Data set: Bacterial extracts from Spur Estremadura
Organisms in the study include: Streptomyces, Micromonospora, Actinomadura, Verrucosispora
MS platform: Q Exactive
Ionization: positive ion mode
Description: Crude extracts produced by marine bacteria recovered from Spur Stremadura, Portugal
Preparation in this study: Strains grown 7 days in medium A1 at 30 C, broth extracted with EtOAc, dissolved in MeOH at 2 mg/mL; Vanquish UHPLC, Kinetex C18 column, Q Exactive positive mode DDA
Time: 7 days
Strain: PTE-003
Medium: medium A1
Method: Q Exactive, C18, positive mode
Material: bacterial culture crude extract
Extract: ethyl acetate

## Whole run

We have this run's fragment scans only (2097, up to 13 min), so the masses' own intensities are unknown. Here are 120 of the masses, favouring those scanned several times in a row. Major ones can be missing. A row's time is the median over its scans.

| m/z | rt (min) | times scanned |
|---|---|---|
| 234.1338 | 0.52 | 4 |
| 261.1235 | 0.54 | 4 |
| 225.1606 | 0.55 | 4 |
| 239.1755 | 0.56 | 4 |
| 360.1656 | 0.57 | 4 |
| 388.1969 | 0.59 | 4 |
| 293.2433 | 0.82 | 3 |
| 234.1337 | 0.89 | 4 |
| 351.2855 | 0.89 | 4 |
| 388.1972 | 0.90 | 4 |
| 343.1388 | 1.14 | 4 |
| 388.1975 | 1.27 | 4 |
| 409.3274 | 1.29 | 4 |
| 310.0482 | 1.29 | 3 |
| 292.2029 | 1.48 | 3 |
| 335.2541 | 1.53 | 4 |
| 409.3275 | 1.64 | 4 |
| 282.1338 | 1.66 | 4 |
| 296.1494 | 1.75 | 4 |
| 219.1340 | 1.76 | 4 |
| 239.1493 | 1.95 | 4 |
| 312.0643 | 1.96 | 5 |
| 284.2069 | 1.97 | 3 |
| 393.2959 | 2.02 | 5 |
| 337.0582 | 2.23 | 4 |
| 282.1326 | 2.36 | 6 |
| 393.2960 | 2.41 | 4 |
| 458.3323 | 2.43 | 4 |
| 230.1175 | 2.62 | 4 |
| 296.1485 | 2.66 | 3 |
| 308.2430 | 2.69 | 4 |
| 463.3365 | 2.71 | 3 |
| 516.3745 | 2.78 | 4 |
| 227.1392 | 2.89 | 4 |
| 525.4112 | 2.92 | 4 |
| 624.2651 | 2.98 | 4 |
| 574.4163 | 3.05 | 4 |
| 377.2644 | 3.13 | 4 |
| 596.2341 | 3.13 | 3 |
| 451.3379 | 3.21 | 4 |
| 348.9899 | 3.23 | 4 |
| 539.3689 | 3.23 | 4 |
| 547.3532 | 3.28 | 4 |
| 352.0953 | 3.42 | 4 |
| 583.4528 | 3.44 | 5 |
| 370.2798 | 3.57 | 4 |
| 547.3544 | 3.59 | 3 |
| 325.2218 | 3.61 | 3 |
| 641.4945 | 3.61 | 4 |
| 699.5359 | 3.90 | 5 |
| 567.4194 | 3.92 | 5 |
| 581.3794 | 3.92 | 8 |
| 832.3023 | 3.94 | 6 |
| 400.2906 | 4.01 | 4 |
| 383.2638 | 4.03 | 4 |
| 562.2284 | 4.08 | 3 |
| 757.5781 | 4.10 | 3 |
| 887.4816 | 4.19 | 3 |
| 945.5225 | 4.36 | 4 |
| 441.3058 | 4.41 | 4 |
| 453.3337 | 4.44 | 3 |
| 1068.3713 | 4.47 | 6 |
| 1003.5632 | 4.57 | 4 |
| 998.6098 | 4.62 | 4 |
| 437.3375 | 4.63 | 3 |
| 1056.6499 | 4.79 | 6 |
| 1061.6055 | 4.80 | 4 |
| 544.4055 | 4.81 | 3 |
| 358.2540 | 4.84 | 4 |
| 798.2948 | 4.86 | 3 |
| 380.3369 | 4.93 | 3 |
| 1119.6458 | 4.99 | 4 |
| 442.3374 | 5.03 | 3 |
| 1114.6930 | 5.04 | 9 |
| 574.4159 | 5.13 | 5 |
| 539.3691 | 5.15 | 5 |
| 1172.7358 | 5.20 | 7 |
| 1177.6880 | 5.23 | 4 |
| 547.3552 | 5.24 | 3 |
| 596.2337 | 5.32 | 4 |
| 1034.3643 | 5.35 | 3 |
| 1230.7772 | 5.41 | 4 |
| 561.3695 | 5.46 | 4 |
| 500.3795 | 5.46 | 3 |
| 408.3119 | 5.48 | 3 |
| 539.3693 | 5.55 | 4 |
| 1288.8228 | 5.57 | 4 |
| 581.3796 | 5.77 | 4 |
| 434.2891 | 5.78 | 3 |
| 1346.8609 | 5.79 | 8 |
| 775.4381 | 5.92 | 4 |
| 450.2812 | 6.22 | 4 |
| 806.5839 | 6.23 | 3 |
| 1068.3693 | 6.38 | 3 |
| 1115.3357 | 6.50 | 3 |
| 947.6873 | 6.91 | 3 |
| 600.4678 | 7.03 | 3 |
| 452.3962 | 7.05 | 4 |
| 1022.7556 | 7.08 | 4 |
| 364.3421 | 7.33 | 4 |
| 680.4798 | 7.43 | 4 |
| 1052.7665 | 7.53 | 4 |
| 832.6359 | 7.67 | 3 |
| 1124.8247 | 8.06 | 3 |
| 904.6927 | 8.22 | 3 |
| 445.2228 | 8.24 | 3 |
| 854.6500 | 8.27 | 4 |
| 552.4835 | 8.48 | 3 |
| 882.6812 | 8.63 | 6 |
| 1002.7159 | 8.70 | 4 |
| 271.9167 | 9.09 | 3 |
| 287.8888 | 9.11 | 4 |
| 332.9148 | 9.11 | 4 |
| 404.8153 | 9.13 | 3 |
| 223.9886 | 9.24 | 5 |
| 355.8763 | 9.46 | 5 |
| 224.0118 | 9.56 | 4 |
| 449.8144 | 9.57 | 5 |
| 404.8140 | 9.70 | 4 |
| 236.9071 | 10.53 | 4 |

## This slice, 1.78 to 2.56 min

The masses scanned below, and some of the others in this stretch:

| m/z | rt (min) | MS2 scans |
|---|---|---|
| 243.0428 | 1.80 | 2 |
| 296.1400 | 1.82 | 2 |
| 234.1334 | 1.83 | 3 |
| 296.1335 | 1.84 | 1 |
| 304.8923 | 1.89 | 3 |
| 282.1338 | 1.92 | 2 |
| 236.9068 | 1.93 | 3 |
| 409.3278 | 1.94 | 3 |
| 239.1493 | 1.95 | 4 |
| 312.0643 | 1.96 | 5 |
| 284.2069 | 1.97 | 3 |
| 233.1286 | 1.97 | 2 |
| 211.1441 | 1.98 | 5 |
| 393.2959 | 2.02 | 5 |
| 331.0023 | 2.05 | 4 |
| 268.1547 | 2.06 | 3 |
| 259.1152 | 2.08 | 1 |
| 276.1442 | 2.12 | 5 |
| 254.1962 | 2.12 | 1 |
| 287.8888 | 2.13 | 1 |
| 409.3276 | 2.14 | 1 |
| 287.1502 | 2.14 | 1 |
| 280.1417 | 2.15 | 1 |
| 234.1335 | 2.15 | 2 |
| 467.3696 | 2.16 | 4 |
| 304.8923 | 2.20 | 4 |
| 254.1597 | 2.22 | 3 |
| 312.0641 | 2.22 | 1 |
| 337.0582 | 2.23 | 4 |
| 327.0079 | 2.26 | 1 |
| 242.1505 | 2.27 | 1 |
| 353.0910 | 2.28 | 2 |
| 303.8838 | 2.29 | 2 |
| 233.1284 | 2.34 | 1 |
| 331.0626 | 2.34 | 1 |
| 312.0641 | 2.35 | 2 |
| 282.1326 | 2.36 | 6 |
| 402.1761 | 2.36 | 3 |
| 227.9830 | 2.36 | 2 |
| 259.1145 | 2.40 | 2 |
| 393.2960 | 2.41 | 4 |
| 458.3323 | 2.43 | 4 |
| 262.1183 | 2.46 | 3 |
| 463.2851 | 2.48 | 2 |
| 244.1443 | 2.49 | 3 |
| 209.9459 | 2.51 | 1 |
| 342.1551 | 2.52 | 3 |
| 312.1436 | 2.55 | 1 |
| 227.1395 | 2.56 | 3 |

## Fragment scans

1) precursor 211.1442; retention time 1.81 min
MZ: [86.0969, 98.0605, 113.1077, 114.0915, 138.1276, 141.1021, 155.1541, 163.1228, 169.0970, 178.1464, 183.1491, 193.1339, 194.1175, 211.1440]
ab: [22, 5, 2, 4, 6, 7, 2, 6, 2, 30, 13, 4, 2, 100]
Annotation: Likely formula C11H18N2O2 ([M+H]+, ion C11H19N2O2+). (p = 0.99).
Peak formulas, by exact mass:
- 86.0969 C5H12N+
- 98.0605 C5H8NO+
- 113.1077 C6H13N2+ (C5H6O2 lost)
- 114.0915 C6H12NO+ (C5H7NO lost)
- 138.1276 C9H16N+ (C2H3NO2 lost)
- 141.1021 C7H13N2O+ (C4H6O lost)
- 155.1541 C9H19N2+ (C2O2 lost)
- 163.1228 C10H15N2+ (CH4O2 lost)
- 169.0970 C8H13N2O2+ (C3H6 lost)
- 183.1491 C10H19N2O+ (CO lost)
- 193.1339 C11H17N2O+ (H2O lost)
- 194.1175 C11H16NO2+ (NH3 lost)
- 211.1440 precursor

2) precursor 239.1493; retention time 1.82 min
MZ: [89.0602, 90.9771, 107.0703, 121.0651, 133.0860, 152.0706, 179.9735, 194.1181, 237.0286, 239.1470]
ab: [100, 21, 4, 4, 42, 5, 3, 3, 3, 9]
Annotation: Likely pentaethylene glycol, OCCOCCOCCOCCOCCO (C10H22O6, [M+H]+). (p = 0.87).
Peak formulas, by exact mass:
- 89.0602 C4H9O2+ from *CCOCCO
- 107.0703 C4H11O3+ from *OCCOCCO
- 133.0860 C6H13O3+ from *CCOCCOCCO
- 239.1470 precursor
Structure candidates for C10H22O6 [M+H]+, most likely first:
- pentaethylene glycol, OCCOCCOCCOCCOCCO (0.87)
- none of these (0.13)

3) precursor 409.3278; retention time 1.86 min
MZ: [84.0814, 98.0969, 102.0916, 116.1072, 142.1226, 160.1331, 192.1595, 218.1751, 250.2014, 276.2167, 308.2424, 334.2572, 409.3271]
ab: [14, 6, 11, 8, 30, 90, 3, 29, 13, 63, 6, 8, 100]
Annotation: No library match. No formula scored well. Low-mass fragments fit 98.0969 C6H12N+, 84.0814 C5H10N+.

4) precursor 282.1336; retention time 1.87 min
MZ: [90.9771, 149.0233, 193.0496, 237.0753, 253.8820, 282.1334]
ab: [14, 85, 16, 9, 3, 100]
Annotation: Tentative composition C14H20NO5+. (p = 0.51).
Peak formulas, by exact mass:
- 149.0233 C8H5O3+
- 193.0496 C10H9O4+ (C4H11NO lost)
- 237.0753 C12H13O5+ (C2H7N lost)
- 282.1334 precursor

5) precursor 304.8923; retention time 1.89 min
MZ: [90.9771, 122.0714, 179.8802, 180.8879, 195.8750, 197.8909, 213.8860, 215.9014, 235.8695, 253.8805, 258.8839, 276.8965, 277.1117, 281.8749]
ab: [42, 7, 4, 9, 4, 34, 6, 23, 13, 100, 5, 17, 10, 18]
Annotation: Reads as inorganic or metal-containing ion. (p = 0.80)

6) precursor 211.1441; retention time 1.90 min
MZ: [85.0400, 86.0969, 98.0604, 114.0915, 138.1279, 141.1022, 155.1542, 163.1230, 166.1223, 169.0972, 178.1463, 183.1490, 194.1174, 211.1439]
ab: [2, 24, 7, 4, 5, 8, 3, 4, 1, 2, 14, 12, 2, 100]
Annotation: Likely formula C11H18N2O2 ([M+H]+, ion C11H19N2O2+). (p = 0.99).
Peak formulas, by exact mass:
- 85.0400 C3H5N2O+
- 86.0969 C5H12N+
- 98.0604 C5H8NO+
- 114.0915 C6H12NO+ (C5H7NO lost)
- 138.1279 C9H16N+ (C2H3NO2 lost)
- 141.1022 C7H13N2O+ (C4H6O lost)
- 155.1542 C9H19N2+ (C2O2 lost)
- 163.1230 C10H15N2+ (CH4O2 lost)
- 166.1223 C10H16NO+ (CH3NO lost)
- 169.0972 C8H13N2O2+ (C3H6 lost)
- 183.1490 C10H19N2O+ (CO lost)
- 194.1174 C11H16NO2+ (NH3 lost)
- 211.1439 precursor

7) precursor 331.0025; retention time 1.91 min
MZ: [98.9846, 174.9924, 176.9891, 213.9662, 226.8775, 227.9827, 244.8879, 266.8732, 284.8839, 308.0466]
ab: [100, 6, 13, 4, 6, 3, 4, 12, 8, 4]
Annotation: Reads as inorganic or metal-containing ion. (p = 0.80)

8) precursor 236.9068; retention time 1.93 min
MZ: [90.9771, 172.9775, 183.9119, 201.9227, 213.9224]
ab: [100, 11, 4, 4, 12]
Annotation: Reads as inorganic or metal-containing ion. (p = 0.80)

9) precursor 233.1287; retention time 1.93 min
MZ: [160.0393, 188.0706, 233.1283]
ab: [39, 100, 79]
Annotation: Likely formula C13H16N2O2 ([M+H]+, ion C13H17N2O2+). (p = 0.86).
Peak formulas, by exact mass:
- 160.0393 C9H6NO2+ (C4H11N lost)
- 188.0706 C11H10NO2+ (C2H7N lost)
- 233.1283 precursor
Structure candidates for C13H16N2O2 [M+H]+, most likely first:
- 2-[3-(dimethylamino)propyl]isoindole-1,3-dione, CN(C)CCCN1C(=O)c2ccccc2C1=O (0.48)
- 2-[3-(ethylamino)propyl]isoindole-1,3-dione, CCNCCCN1C(=O)c2ccccc2C1=O (0.09)
- none of these (0.43)

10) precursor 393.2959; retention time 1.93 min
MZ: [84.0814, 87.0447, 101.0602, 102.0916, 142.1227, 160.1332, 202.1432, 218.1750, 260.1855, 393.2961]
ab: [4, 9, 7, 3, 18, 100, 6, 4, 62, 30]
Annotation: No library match. Formula candidates: C19H41N2O6+, score 0.70. Under C19H41N2O6+: fragment formulas: 260.1855 C13H26NO4+, 218.1750 C11H24NO3+, 202.1432 C10H20NO3+, 160.1332 C8H18NO2+, 142.1227 C8H16NO+, 101.0602 C5H9O2+, 87.0447 C4H7O2+, 84.0814 C5H10N+.

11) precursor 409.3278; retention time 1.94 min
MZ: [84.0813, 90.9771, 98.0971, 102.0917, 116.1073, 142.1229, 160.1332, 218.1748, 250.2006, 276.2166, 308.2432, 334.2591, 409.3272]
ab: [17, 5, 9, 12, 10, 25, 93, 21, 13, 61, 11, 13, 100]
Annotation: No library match. Formula candidates: C20H45N2O6+, score 0.16. Low-mass fragments fit 98.0971 C6H12N+, 84.0813 C5H10N+.

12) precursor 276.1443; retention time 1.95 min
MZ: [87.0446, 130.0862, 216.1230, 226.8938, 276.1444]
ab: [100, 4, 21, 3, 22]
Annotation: Likely 2-[bis(2-acetyloxyethyl)amino]ethyl acetate, CC(=O)OCCN(CCOC(C)=O)CCOC(C)=O (C12H21NO6, [M+H]+). (p = 0.75). Likely class: Carboxylic acids and derivatives.
Peak formulas, by exact mass:
- 87.0446 C4H7O2+ from *CCOC(C)=O
- 216.1230 C10H18NO4+ from *CCN(CCOC(C)=O)CCOC(C)=O
- 276.1444 precursor
Structure candidates for C12H21NO6 [M+H]+, most likely first:
- 2-[bis(2-acetyloxyethyl)amino]ethyl acetate, CC(=O)OCCN(CCOC(C)=O)CCOC(C)=O (0.75)
- none of these (0.25)

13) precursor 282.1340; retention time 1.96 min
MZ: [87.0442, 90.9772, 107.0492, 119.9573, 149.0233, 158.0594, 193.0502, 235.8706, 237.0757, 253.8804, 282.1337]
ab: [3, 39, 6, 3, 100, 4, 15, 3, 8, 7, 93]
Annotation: Tentative composition C14H20NO5+. (p = 0.51).
Peak formulas, by exact mass:
- 107.0492 C7H7O+
- 149.0233 C8H5O3+
- 193.0502 C10H9O4+ (C4H11NO lost)
- 237.0757 C12H13O5+ (C2H7N lost)
- 282.1337 precursor

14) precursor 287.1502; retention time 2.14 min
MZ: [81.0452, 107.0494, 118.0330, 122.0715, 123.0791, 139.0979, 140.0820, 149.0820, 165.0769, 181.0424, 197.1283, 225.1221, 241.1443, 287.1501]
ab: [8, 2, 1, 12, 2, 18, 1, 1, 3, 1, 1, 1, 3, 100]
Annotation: Likely formula C15H18N4O2 ([M+H]+, ion C15H19N4O2+). (p = 0.94).
Peak formulas, by exact mass:
- 81.0452 C4H5N2+
- 107.0494 C7H7O+
- 122.0715 C6H8N3+
- 139.0979 C6H11N4+
- 140.0820 C6H10N3O+
- 149.0820 C7H9N4+
- 165.0769 C7H9N4O+
- 241.1443 C14H17N4+ (CH2O2 lost)
- 287.1501 precursor
Structure candidates for C15H18N4O2 [M+H]+, most likely first:
- Cc1ncc(CNC(=O)C(O)Cc2ccccc2)c(N)n1 (in silico) (0.23)
- none of these (0.77)

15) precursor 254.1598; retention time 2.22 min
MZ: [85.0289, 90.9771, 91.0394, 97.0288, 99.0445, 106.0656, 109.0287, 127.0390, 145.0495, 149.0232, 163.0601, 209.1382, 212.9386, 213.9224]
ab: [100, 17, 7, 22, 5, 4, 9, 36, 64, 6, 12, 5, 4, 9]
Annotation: Likely formula C10H20O6 ([M+NH4]+, ion C10H24NO6+). (p = 0.97).
Peak formulas, by exact mass:
- 85.0289 C4H5O2+
- 91.0394 C3H7O3+
- 97.0288 C5H5O2+
- 99.0445 C5H7O2+
- 109.0287 C6H5O2+
- 127.0390 C6H7O3+
- 209.1382 C9H21O5+ (CH3NO lost)
Structure candidates for C10H20O6 [M+NH4]+, most likely first:
- Butyl-a-glucopyranoside, CCCCOC1OC(CO)C(O)C(O)C1O (0.15)
- 2-butan-2-yloxy-6-(hydroxymethyl)oxane-3,4,5-triol, CCC(C)OC1OC(CO)C(O)C(O)C1O (0.09)
- 2-(hydroxymethyl)-6-(2-methylpropoxy)oxane-3,4,5-triol, CC(C)COC1OC(CO)C(O)C(O)C1O (0.07)
- n-butyl-beta-d-fructopyranoside, CCCCOC1(CO)OCC(O)C(O)C1O (0.03)
- none of these (0.66)

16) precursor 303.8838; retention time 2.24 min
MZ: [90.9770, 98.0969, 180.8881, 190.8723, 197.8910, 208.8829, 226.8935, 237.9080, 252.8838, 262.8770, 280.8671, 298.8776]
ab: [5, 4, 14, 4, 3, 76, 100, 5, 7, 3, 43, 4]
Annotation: Reads as inorganic or metal-containing ion. (p = 0.80)

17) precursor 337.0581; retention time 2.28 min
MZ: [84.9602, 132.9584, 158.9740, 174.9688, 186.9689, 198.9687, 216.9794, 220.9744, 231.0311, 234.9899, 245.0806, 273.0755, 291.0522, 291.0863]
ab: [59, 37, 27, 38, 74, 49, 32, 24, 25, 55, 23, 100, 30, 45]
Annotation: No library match. No formula scored well. Mass differences fit CH2O2 to 291.0522.

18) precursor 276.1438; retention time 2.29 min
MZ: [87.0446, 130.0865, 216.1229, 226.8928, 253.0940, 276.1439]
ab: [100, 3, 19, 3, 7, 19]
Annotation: Tentative composition C10H23NNaO6+. Another ion of the same compound would help confirm this. (p = 0.90).
Peak formulas, by exact mass:
- 87.0446 C4H7O2+
- 216.1229 C10H18NO4+
- 276.1439 precursor

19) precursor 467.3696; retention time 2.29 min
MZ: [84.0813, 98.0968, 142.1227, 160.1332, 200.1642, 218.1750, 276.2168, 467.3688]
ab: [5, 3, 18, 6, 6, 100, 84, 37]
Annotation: Tentative composition C23H51N2O7+. (p = 0.66).
Peak formulas, by exact mass:
- 84.0813 C5H10N+
- 142.1227 C8H16NO+
- 160.1332 C8H18NO2+
- 200.1642 C11H22NO2+
- 218.1750 C11H24NO3+
- 276.2168 C14H30NO4+
- 467.3688 precursor

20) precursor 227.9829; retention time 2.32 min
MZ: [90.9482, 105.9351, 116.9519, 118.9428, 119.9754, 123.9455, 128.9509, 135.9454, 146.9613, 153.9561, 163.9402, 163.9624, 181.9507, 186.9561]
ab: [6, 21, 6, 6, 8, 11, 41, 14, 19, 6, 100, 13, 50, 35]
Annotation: Reads as inorganic or metal-containing ion. (p = 0.80)

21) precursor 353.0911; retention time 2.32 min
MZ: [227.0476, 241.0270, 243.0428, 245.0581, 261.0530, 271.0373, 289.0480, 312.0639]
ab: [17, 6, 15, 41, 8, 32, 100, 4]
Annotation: Probably not a sample metabolite as such: iron adduct ion, FeC15H23NO5+. (p = 0.61)

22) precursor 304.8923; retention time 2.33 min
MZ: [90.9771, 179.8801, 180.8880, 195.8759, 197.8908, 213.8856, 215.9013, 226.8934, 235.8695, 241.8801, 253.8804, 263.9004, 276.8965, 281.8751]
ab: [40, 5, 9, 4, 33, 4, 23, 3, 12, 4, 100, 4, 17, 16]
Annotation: Reads as inorganic or metal-containing ion. (p = 0.80)

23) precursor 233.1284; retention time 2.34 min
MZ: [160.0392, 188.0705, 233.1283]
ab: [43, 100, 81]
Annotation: Likely formula C13H16N2O2 ([M+H]+, ion C13H17N2O2+). (p = 0.94).
Peak formulas, by exact mass:
- 160.0392 C9H6NO2+ (C4H11N lost)
- 188.0705 C11H10NO2+ (C2H7N lost)
- 233.1283 precursor
Structure candidates for C13H16N2O2 [M+H]+, most likely first:
- 2-[3-(dimethylamino)propyl]isoindole-1,3-dione, CN(C)CCCN1C(=O)c2ccccc2C1=O (0.41)
- none of these (0.59)

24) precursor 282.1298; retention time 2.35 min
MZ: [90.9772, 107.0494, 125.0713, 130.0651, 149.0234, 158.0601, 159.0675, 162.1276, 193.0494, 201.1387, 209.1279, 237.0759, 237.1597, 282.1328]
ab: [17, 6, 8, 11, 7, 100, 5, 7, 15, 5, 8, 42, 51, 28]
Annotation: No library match. No formula scored well. Low-mass fragments fit 130.0651 C9H8N+.

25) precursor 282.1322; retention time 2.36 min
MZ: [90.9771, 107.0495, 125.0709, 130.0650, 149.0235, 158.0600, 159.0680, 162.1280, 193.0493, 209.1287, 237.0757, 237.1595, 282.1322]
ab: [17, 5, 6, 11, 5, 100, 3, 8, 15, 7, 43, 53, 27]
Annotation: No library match. No formula scored well. Mass differences fit C2H7N to 237.0757. Low-mass fragments fit 162.1280 C11H16N+, 130.0650 C9H8N+.

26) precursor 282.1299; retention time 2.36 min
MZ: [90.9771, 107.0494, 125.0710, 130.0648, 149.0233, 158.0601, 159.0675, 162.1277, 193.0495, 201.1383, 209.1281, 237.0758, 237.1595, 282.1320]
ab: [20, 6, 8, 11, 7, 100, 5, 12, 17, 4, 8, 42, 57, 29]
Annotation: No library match. No formula scored well. Low-mass fragments fit 130.0648 C9H8N+.

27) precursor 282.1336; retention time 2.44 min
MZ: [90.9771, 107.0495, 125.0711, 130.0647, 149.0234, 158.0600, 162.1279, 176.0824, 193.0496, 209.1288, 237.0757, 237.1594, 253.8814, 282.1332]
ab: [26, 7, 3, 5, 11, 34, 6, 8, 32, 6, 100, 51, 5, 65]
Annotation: Ion formula C14H20NO5+; adduct and structure open. This scan alone may not settle the call. (p = 0.96).
Peak formulas, by exact mass:
- 107.0495 C7H7O+
- 130.0647 C9H8N+
- 149.0234 C8H5O3+
- 162.1279 C11H16N+
- 193.0496 C10H9O4+ (C4H11NO lost)
- 237.0757 C12H13O5+ (C2H7N lost)
- 282.1332 precursor

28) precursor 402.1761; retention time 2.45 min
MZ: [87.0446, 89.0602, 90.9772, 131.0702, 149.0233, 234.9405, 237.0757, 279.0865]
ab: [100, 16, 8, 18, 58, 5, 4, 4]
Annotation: Likely formula C18H24O9 ([M+NH4]+, ion C18H28NO9+). (p = 0.99). Likely class: Benzene and substituted derivatives.
Peak formulas, by exact mass:
- 87.0446 C4H7O2+
- 89.0602 C4H9O2+
- 131.0702 C6H11O3+
- 149.0233 C8H5O3+
- 237.0757 C12H13O5+
Structure candidates for C18H24O9 [M+NH4]+, most likely first:
- CC(=O)OCCOCCOC(=O)c1ccccc1C(=O)OCCOCCO (in silico) (0.20)
- none of these (0.80)

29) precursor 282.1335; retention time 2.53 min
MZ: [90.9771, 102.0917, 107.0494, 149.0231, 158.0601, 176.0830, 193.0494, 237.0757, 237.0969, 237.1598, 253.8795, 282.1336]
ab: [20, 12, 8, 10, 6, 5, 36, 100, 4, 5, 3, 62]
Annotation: Tentative composition C14H20NO5+. (p = 0.50).
Peak formulas, by exact mass:
- 102.0917 C5H12NO+
- 107.0494 C7H7O+
- 149.0231 C8H5O3+
- 193.0494 C10H9O4+ (C4H11NO lost)
- 237.0757 C12H13O5+ (C2H7N lost)
- 282.1336 precursor

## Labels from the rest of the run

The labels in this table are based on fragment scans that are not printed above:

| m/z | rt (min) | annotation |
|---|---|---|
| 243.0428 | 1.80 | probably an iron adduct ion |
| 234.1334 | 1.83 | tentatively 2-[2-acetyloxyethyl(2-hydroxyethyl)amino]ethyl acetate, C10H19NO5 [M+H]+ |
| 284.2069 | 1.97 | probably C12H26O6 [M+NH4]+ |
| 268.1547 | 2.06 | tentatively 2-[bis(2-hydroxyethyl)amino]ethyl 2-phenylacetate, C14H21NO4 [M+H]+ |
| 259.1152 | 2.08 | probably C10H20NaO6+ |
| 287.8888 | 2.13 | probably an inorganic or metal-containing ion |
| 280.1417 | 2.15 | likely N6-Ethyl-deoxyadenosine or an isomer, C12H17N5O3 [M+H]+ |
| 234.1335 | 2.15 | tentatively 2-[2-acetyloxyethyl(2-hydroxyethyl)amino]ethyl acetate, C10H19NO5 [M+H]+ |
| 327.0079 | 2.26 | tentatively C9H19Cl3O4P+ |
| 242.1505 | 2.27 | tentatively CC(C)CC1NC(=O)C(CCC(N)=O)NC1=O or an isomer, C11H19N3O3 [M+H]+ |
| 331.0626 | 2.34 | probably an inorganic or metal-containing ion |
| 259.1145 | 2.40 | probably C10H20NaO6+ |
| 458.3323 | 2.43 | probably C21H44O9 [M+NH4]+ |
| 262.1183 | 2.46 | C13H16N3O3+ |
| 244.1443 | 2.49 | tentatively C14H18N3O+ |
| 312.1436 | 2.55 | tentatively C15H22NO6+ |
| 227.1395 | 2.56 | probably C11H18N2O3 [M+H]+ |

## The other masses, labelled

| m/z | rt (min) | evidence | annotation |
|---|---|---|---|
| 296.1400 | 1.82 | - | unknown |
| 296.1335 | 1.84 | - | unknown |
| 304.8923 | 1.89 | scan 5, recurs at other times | probably an inorganic or metal-containing ion (perhaps background, or a peak's tail) |
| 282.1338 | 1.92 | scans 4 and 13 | tentatively C14H20NO5+ |
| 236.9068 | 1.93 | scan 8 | probably an inorganic or metal-containing ion |
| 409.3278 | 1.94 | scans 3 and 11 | unknown |
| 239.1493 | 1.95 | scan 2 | likely pentaethylene glycol, C10H22O6 [M+H]+, usually a lab contaminant |
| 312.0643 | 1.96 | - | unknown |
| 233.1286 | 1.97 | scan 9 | probably C13H16N2O2 [M+H]+ |
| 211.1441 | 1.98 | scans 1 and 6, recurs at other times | probably C11H18N2O2 [M+H]+ (perhaps background, or a peak's tail) |
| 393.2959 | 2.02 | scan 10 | unknown |
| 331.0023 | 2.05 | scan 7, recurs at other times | probably an inorganic or metal-containing ion (perhaps background, or a peak's tail) |
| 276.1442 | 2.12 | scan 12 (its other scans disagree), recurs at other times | likely 2-[bis(2-acetyloxyethyl)amino]ethyl acetate, C12H21NO6 [M+H]+, usually a lab contaminant (perhaps background, or a peak's tail) |
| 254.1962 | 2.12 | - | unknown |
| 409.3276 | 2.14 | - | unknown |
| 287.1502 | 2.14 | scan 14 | probably C15H18N4O2 [M+H]+ |
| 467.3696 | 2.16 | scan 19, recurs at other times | tentatively C23H51N2O7+ (perhaps background, or a peak's tail) |
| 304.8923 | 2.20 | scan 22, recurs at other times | probably an inorganic or metal-containing ion (perhaps background, or a peak's tail) |
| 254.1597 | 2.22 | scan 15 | probably C10H20O6 [M+NH4]+ |
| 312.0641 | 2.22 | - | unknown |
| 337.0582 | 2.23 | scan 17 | unknown |
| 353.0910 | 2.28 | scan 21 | probably an iron adduct ion |
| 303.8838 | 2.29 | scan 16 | probably an inorganic or metal-containing ion |
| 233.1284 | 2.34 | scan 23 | probably C13H16N2O2 [M+H]+ |
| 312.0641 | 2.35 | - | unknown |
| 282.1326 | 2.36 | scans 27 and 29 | probably C14H20NO5+ |
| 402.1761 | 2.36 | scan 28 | probably C18H24O9 [M+NH4]+ |
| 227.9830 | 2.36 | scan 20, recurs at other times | probably an inorganic or metal-containing ion (perhaps background, or a peak's tail) |
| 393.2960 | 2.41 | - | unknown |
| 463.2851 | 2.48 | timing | probably [M+Na]+ of the molecule that gives 458.3323 (C21H44O9) |
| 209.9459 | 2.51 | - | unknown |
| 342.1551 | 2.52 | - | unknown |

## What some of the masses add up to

- At 2.43 min, 2 masses probably come from one molecule, C21H44O9: 458.3323 [M+NH4]+ and 463.2851 [M+Na]+.